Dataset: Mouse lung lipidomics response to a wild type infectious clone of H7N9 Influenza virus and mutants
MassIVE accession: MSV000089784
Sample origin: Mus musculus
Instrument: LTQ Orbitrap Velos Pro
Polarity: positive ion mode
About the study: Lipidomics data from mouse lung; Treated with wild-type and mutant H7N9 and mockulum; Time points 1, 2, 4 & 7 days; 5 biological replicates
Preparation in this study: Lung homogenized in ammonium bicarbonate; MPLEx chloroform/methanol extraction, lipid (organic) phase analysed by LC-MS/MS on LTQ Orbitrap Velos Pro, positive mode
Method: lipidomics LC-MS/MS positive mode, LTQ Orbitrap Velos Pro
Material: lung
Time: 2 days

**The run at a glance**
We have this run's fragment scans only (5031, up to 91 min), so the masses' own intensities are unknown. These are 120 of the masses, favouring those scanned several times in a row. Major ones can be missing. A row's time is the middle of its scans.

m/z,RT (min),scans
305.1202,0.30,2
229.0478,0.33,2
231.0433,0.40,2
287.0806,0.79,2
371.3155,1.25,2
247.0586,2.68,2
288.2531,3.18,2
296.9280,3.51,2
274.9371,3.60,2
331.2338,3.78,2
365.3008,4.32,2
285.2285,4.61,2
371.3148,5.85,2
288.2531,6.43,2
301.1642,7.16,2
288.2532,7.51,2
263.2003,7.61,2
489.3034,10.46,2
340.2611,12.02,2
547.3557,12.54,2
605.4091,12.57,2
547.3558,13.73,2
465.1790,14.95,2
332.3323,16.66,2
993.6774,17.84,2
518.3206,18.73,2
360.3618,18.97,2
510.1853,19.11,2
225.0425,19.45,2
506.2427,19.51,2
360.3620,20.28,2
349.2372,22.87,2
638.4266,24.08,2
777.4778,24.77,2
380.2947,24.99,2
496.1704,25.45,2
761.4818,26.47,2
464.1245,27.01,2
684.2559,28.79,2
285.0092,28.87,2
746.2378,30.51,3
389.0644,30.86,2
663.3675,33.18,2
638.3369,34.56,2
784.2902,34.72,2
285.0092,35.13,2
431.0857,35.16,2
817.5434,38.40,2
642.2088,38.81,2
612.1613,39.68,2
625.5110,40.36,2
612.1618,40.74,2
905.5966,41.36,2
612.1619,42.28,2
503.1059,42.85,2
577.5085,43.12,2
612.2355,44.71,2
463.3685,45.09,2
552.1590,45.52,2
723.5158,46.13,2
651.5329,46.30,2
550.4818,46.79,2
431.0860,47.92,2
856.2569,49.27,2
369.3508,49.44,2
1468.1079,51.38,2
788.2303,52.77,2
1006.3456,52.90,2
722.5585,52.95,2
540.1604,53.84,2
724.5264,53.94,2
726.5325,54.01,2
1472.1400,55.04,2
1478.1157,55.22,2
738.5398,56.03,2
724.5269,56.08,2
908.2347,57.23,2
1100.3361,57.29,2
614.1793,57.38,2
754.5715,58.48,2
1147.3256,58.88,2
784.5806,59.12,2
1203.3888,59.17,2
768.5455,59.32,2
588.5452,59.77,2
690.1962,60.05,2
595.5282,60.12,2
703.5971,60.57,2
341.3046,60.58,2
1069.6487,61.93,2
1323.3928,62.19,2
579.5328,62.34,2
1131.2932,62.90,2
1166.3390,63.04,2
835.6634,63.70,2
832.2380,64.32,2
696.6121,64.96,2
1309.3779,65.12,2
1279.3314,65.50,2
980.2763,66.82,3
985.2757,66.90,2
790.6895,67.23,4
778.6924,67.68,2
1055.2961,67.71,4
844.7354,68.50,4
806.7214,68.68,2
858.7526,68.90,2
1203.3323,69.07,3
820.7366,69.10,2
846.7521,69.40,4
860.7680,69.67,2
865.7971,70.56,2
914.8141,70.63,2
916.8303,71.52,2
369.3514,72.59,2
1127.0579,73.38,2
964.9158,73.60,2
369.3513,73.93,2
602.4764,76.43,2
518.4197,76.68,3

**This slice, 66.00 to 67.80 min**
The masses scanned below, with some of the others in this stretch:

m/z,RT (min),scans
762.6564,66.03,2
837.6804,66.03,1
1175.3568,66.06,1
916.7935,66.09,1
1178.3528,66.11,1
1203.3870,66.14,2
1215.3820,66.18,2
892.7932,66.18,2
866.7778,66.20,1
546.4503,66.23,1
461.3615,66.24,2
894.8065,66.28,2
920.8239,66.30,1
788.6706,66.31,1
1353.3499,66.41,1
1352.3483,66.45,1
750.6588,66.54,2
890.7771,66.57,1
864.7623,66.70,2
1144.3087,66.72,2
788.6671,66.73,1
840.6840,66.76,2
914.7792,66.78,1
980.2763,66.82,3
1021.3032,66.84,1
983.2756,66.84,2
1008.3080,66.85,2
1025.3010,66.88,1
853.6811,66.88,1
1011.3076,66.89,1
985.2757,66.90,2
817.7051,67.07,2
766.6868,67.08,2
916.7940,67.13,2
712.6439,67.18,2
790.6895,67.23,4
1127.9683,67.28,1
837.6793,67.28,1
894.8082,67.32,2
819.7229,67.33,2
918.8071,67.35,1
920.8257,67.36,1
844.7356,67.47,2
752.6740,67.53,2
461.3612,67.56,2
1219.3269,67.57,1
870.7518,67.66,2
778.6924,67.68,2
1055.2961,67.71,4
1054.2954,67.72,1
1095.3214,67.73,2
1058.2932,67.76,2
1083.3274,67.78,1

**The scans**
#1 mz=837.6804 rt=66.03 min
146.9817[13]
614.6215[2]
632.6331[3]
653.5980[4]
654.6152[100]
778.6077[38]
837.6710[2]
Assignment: Probably SM 42:1;O2, C47H95N2O6P, as [M+Na]+. (p = 0.87).
Peak formulas, by exact mass:
  778.6077 C44H86NNaO6P+ loss of C3H9N
  146.9817 C2H5NaO4P+

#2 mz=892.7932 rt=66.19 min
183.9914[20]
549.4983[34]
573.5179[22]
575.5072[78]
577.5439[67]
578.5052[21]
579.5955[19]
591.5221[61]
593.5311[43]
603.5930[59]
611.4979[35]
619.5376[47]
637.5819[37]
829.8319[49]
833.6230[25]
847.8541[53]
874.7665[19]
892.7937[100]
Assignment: Best ion formula, uncertain: C55H106NO7+. Another ion of the same compound would help confirm this.

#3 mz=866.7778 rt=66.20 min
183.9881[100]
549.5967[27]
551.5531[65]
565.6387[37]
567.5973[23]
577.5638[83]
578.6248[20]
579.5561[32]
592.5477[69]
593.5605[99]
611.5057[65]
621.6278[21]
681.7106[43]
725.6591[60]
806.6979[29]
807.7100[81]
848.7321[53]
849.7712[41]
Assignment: Best ion formula, uncertain: C53H104NO7+. Another ion of the same compound would help confirm this.

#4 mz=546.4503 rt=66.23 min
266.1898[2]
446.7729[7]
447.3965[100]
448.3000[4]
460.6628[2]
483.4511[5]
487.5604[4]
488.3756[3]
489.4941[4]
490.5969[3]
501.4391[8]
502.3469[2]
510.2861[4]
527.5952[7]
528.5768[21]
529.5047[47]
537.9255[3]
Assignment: Best ion formula, uncertain: C34H60NO4+. (p = 0.56).
Peak formulas, by exact mass:
  447.3965 C33H51+

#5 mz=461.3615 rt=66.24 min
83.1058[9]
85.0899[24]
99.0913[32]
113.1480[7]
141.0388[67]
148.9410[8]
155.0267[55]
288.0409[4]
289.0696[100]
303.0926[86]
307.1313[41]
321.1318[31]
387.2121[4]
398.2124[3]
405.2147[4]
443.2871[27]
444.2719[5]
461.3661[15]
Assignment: Composition C29H49O4+; not identified further. This scan alone may not settle the call. Much of the strong signal is not assigned to this ion.

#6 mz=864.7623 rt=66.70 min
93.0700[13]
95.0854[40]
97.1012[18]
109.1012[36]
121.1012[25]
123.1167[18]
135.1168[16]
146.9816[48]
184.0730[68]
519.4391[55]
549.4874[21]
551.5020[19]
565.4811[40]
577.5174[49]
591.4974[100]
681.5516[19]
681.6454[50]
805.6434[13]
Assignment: Low-mass fragments fit 135.1168 C10H15+, 123.1167 C9H15+, 121.1012 C9H13+, 109.1012 C8H13+, 97.1012 C7H13+, 95.0854 C7H11+, 93.0700 C7H9+.

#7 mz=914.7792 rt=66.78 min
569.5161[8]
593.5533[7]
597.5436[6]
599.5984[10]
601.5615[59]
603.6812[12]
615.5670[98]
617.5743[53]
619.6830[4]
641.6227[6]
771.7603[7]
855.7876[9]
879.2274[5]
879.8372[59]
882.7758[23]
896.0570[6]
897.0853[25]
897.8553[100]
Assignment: Best ion formula, uncertain: C57H104NO7+.

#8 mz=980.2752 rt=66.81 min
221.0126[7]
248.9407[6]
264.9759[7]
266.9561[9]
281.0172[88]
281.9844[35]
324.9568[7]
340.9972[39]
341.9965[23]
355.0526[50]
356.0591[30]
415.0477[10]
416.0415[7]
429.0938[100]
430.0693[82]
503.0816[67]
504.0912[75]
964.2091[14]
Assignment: Reads as siloxane background ion. This scan alone may not settle the call. (p = 0.93)

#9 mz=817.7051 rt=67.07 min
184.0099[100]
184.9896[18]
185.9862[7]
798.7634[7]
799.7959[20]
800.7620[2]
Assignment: Best ion formula, uncertain: C47H96N2O6P+. What was isolated is the M+2 isotope of that ion.

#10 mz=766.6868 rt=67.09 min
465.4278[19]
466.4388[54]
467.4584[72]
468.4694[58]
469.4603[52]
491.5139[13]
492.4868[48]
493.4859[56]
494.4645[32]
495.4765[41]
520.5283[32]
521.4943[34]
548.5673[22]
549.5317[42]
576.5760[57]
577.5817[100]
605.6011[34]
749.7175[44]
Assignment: Composition C47H92NO6+; not identified further. This scan alone may not settle the call.

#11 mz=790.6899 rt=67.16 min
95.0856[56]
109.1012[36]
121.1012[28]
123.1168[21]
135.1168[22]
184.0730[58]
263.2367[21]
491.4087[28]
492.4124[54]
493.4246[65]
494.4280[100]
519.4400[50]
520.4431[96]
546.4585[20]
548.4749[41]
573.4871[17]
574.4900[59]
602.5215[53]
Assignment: Lipid: TG 46:3 (C49H88O6, [M+NH4]+).
Peak formulas, by exact mass:
  573.4871 C37H65O4+
  519.4400 C33H59O4+
  493.4246 C31H57O4+
  491.4087 C31H55O4+
  263.2367 C18H31O+
  135.1168 C10H15+
  123.1168 C9H15+
  121.1012 C9H13+
  109.1012 C8H13+
  95.0856 C7H11+

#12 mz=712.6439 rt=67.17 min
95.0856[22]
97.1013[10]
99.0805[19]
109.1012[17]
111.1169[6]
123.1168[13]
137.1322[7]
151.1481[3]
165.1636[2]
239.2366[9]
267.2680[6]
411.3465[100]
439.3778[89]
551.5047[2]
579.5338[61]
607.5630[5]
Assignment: Lipid: TG 40:0 (C43H82O6, [M+NH4]+). Only the total of carbons and double bonds is known.
Peak formulas, by exact mass:
  607.5630 C39H75O4+ loss of C4H11NO2
  579.5338 C37H71O4+ loss of C6H15NO2
  439.3778 C27H51O4+
  411.3465 C25H47O4+
  267.2680 C18H35O+
  239.2366 C16H31O+
  137.1322 C10H17+
  123.1168 C9H15+
  111.1169 C8H15+
  109.1012 C8H13+
  99.0805 C6H11O+
  97.1013 C7H13+
  95.0856 C7H11+

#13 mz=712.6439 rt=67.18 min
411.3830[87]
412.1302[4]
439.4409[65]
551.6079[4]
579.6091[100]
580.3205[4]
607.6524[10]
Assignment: Likely formula C43H82O6 ([M+NH4]+, ion C43H86NO6+). (p = 0.93). Class: Glycerolipids. This scan alone may not settle the call.
Peak formulas, by exact mass:
  579.6091 C39H79O2+ loss of C4H7NO4
  411.3830 C26H51O3+

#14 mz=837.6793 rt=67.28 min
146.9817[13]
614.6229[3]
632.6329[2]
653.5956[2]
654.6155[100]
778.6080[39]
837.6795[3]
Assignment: Probably SM 42:1;O2, C47H95N2O6P, as [M+Na]+. (p = 0.83).
Peak formulas, by exact mass:
  837.6795 C47H95N2NaO6P+ (precursor)
  778.6080 C44H86NNaO6P+ loss of C3H9N
  146.9817 C2H5NaO4P+

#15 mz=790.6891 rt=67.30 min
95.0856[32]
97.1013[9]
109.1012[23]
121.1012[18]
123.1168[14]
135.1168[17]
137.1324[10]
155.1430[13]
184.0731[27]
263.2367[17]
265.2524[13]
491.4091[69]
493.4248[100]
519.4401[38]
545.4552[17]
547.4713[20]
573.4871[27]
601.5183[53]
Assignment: [M+NH4]+ of TG 46:3, C49H88O6 (rule-based lipid annotation). Sum composition; the individual chains are not resolved.
Peak formulas, by exact mass:
  601.5183 C39H69O4+ loss of C10H23NO2
  573.4871 C37H65O4+
  547.4713 C35H63O4+
  545.4552 C35H61O4+
  519.4401 C33H59O4+
  493.4248 C31H57O4+
  491.4091 C31H55O4+
  265.2524 C18H33O+
  263.2367 C18H31O+
  155.1430 C10H19O+
  137.1324 C10H17+
  135.1168 C10H15+
  123.1168 C9H15+
  121.1012 C9H13+
  109.1012 C8H13+
  97.1013 C7H13+
  95.0856 C7H11+

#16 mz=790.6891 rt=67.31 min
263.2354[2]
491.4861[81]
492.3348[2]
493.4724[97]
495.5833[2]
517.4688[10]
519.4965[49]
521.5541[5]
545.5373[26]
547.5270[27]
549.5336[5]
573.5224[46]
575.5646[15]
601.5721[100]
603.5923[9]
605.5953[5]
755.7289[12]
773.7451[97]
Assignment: Composition C49H92NO6+; not identified further. This scan alone may not settle the call.

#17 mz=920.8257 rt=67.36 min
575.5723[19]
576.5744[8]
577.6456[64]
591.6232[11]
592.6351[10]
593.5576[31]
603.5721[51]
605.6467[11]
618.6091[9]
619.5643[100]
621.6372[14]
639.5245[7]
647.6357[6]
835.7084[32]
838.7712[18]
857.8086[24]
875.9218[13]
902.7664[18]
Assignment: A weak lead: HexCer 51:1;O2, C57H111NO8, [M+H-H2O]+.

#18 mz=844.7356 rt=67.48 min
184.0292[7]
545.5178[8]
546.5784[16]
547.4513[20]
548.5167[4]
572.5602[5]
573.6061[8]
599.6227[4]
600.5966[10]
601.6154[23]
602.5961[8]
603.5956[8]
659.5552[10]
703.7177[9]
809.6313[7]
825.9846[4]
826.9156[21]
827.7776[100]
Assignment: Best ion formula, uncertain: C53H98NO6+. Much of the strong signal is not assigned to this ion.

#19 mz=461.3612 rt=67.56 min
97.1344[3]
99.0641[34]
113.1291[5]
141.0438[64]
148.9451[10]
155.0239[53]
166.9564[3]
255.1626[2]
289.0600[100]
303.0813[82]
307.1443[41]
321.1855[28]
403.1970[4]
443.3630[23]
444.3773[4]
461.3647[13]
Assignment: Composition C29H49O4+; not identified further. This scan alone may not settle the call. Much of the strong signal is not assigned to this ion.

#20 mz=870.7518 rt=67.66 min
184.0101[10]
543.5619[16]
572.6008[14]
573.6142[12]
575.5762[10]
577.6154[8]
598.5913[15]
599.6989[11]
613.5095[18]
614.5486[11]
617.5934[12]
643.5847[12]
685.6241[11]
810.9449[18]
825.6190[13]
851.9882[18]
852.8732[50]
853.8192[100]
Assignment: Best ion formula, uncertain: C55H100NO6+.

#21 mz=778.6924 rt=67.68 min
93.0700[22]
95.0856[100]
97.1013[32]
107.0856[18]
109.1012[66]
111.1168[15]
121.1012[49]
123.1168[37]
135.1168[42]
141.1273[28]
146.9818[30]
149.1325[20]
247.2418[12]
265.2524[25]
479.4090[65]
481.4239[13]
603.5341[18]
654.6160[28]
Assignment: Level 3: TG 45:2 | C48H88O6 | [M+NH4]+. Only the total of carbons and double bonds is known.
Peak formulas, by exact mass:
  603.5341 C39H71O4+ loss of C9H21NO2
  481.4239 C30H57O4+
  479.4090 C30H55O4+
  265.2524 C18H33O+
  247.2418 C18H31+
  149.1325 C11H17+
  141.1273 C9H17O+
  135.1168 C10H15+
  123.1168 C9H15+
  121.1012 C9H13+
  111.1168 C8H15+
  109.1012 C8H13+
  107.0856 C8H11+
  97.1013 C7H13+
  95.0856 C7H11+
  93.0700 C7H9+

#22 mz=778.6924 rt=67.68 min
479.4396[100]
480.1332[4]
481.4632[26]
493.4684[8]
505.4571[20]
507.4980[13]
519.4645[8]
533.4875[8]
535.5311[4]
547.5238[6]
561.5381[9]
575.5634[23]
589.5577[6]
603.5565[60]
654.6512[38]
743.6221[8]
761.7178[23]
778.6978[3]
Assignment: Best ion formula, uncertain: C48H92NO6+. This scan alone may not settle the call.

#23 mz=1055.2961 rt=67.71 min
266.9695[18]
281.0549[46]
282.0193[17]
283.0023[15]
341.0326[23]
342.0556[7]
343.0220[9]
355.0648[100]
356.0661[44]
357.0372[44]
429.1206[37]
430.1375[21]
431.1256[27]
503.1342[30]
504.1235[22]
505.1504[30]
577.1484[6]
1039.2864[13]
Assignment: Reads as siloxane background ion. This scan alone may not settle the call. (p = 0.93)

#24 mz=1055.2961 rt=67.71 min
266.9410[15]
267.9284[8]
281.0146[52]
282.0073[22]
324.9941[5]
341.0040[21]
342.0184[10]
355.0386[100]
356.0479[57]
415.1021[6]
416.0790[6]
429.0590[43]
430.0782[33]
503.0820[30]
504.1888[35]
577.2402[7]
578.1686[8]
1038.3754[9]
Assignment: Reads as siloxane background ion. This scan alone may not settle the call. (p = 0.93)

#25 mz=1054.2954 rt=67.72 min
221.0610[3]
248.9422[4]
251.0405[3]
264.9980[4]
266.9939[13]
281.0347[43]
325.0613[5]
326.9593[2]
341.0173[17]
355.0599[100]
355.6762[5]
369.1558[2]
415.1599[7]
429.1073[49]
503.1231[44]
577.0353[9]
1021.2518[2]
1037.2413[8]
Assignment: Reads as siloxane background ion. This scan alone may not settle the call. (p = 0.93)

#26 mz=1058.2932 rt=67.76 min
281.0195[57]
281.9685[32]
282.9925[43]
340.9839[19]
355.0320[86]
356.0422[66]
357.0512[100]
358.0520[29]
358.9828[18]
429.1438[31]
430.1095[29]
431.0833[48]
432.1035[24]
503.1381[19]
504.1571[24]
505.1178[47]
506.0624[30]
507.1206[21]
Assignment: Reads as siloxane background ion. This scan alone may not settle the call. (p = 0.93)

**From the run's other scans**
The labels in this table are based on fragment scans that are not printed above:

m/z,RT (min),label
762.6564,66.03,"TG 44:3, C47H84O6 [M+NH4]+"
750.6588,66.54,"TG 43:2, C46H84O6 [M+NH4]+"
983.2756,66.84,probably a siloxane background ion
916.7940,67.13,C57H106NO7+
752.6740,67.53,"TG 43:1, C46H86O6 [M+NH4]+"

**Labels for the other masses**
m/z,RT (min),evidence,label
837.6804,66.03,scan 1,"likely SM 42:1;O2, C47H95N2O6P [M+Na]+"
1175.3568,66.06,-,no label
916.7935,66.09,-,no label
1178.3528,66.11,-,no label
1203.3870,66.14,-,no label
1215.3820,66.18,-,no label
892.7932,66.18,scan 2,tentatively C55H106NO7+
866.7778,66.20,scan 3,tentatively C53H104NO7+
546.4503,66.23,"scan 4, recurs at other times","tentatively C34H60NO4+ (perhaps background, or a peak's tail)"
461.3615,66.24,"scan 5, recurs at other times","probably C29H49O4+ (the spectrum may be mixed) (perhaps background, or a peak's tail)"
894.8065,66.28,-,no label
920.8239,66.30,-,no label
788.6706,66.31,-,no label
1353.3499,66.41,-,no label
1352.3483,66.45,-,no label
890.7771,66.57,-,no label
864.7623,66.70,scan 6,no label
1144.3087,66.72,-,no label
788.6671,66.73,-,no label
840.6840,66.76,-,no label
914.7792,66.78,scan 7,tentatively C57H104NO7+
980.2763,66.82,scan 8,probably a siloxane background ion
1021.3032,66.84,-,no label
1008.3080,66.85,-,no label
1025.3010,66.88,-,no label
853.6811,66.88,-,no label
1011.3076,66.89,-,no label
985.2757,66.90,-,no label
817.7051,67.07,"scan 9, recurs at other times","perhaps an isotope peak of C47H96N2O6P+ (perhaps background, or a peak's tail)"
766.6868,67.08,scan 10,probably C47H92NO6+
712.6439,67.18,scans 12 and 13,"TG 40:0, C43H82O6 [M+NH4]+"
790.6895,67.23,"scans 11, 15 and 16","TG 46:3, C49H88O6 [M+NH4]+"
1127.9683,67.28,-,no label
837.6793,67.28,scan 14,"likely SM 42:1;O2, C47H95N2O6P [M+Na]+"
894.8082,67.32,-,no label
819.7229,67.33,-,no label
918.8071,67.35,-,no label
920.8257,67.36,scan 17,"tentatively HexCer 51:1;O2, C57H111NO8 [M+H-H2O]+"
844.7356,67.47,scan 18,tentatively C53H98NO6+ (the spectrum may be mixed)
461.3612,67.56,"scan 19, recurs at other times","probably C29H49O4+ (the spectrum may be mixed) (perhaps background, or a peak's tail)"
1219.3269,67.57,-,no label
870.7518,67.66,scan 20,tentatively C55H100NO6+
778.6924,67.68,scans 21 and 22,"TG 45:2, C48H88O6 [M+NH4]+"
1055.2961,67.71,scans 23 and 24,probably a siloxane background ion
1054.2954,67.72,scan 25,probably a siloxane background ion
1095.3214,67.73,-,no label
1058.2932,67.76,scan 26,probably a siloxane background ion
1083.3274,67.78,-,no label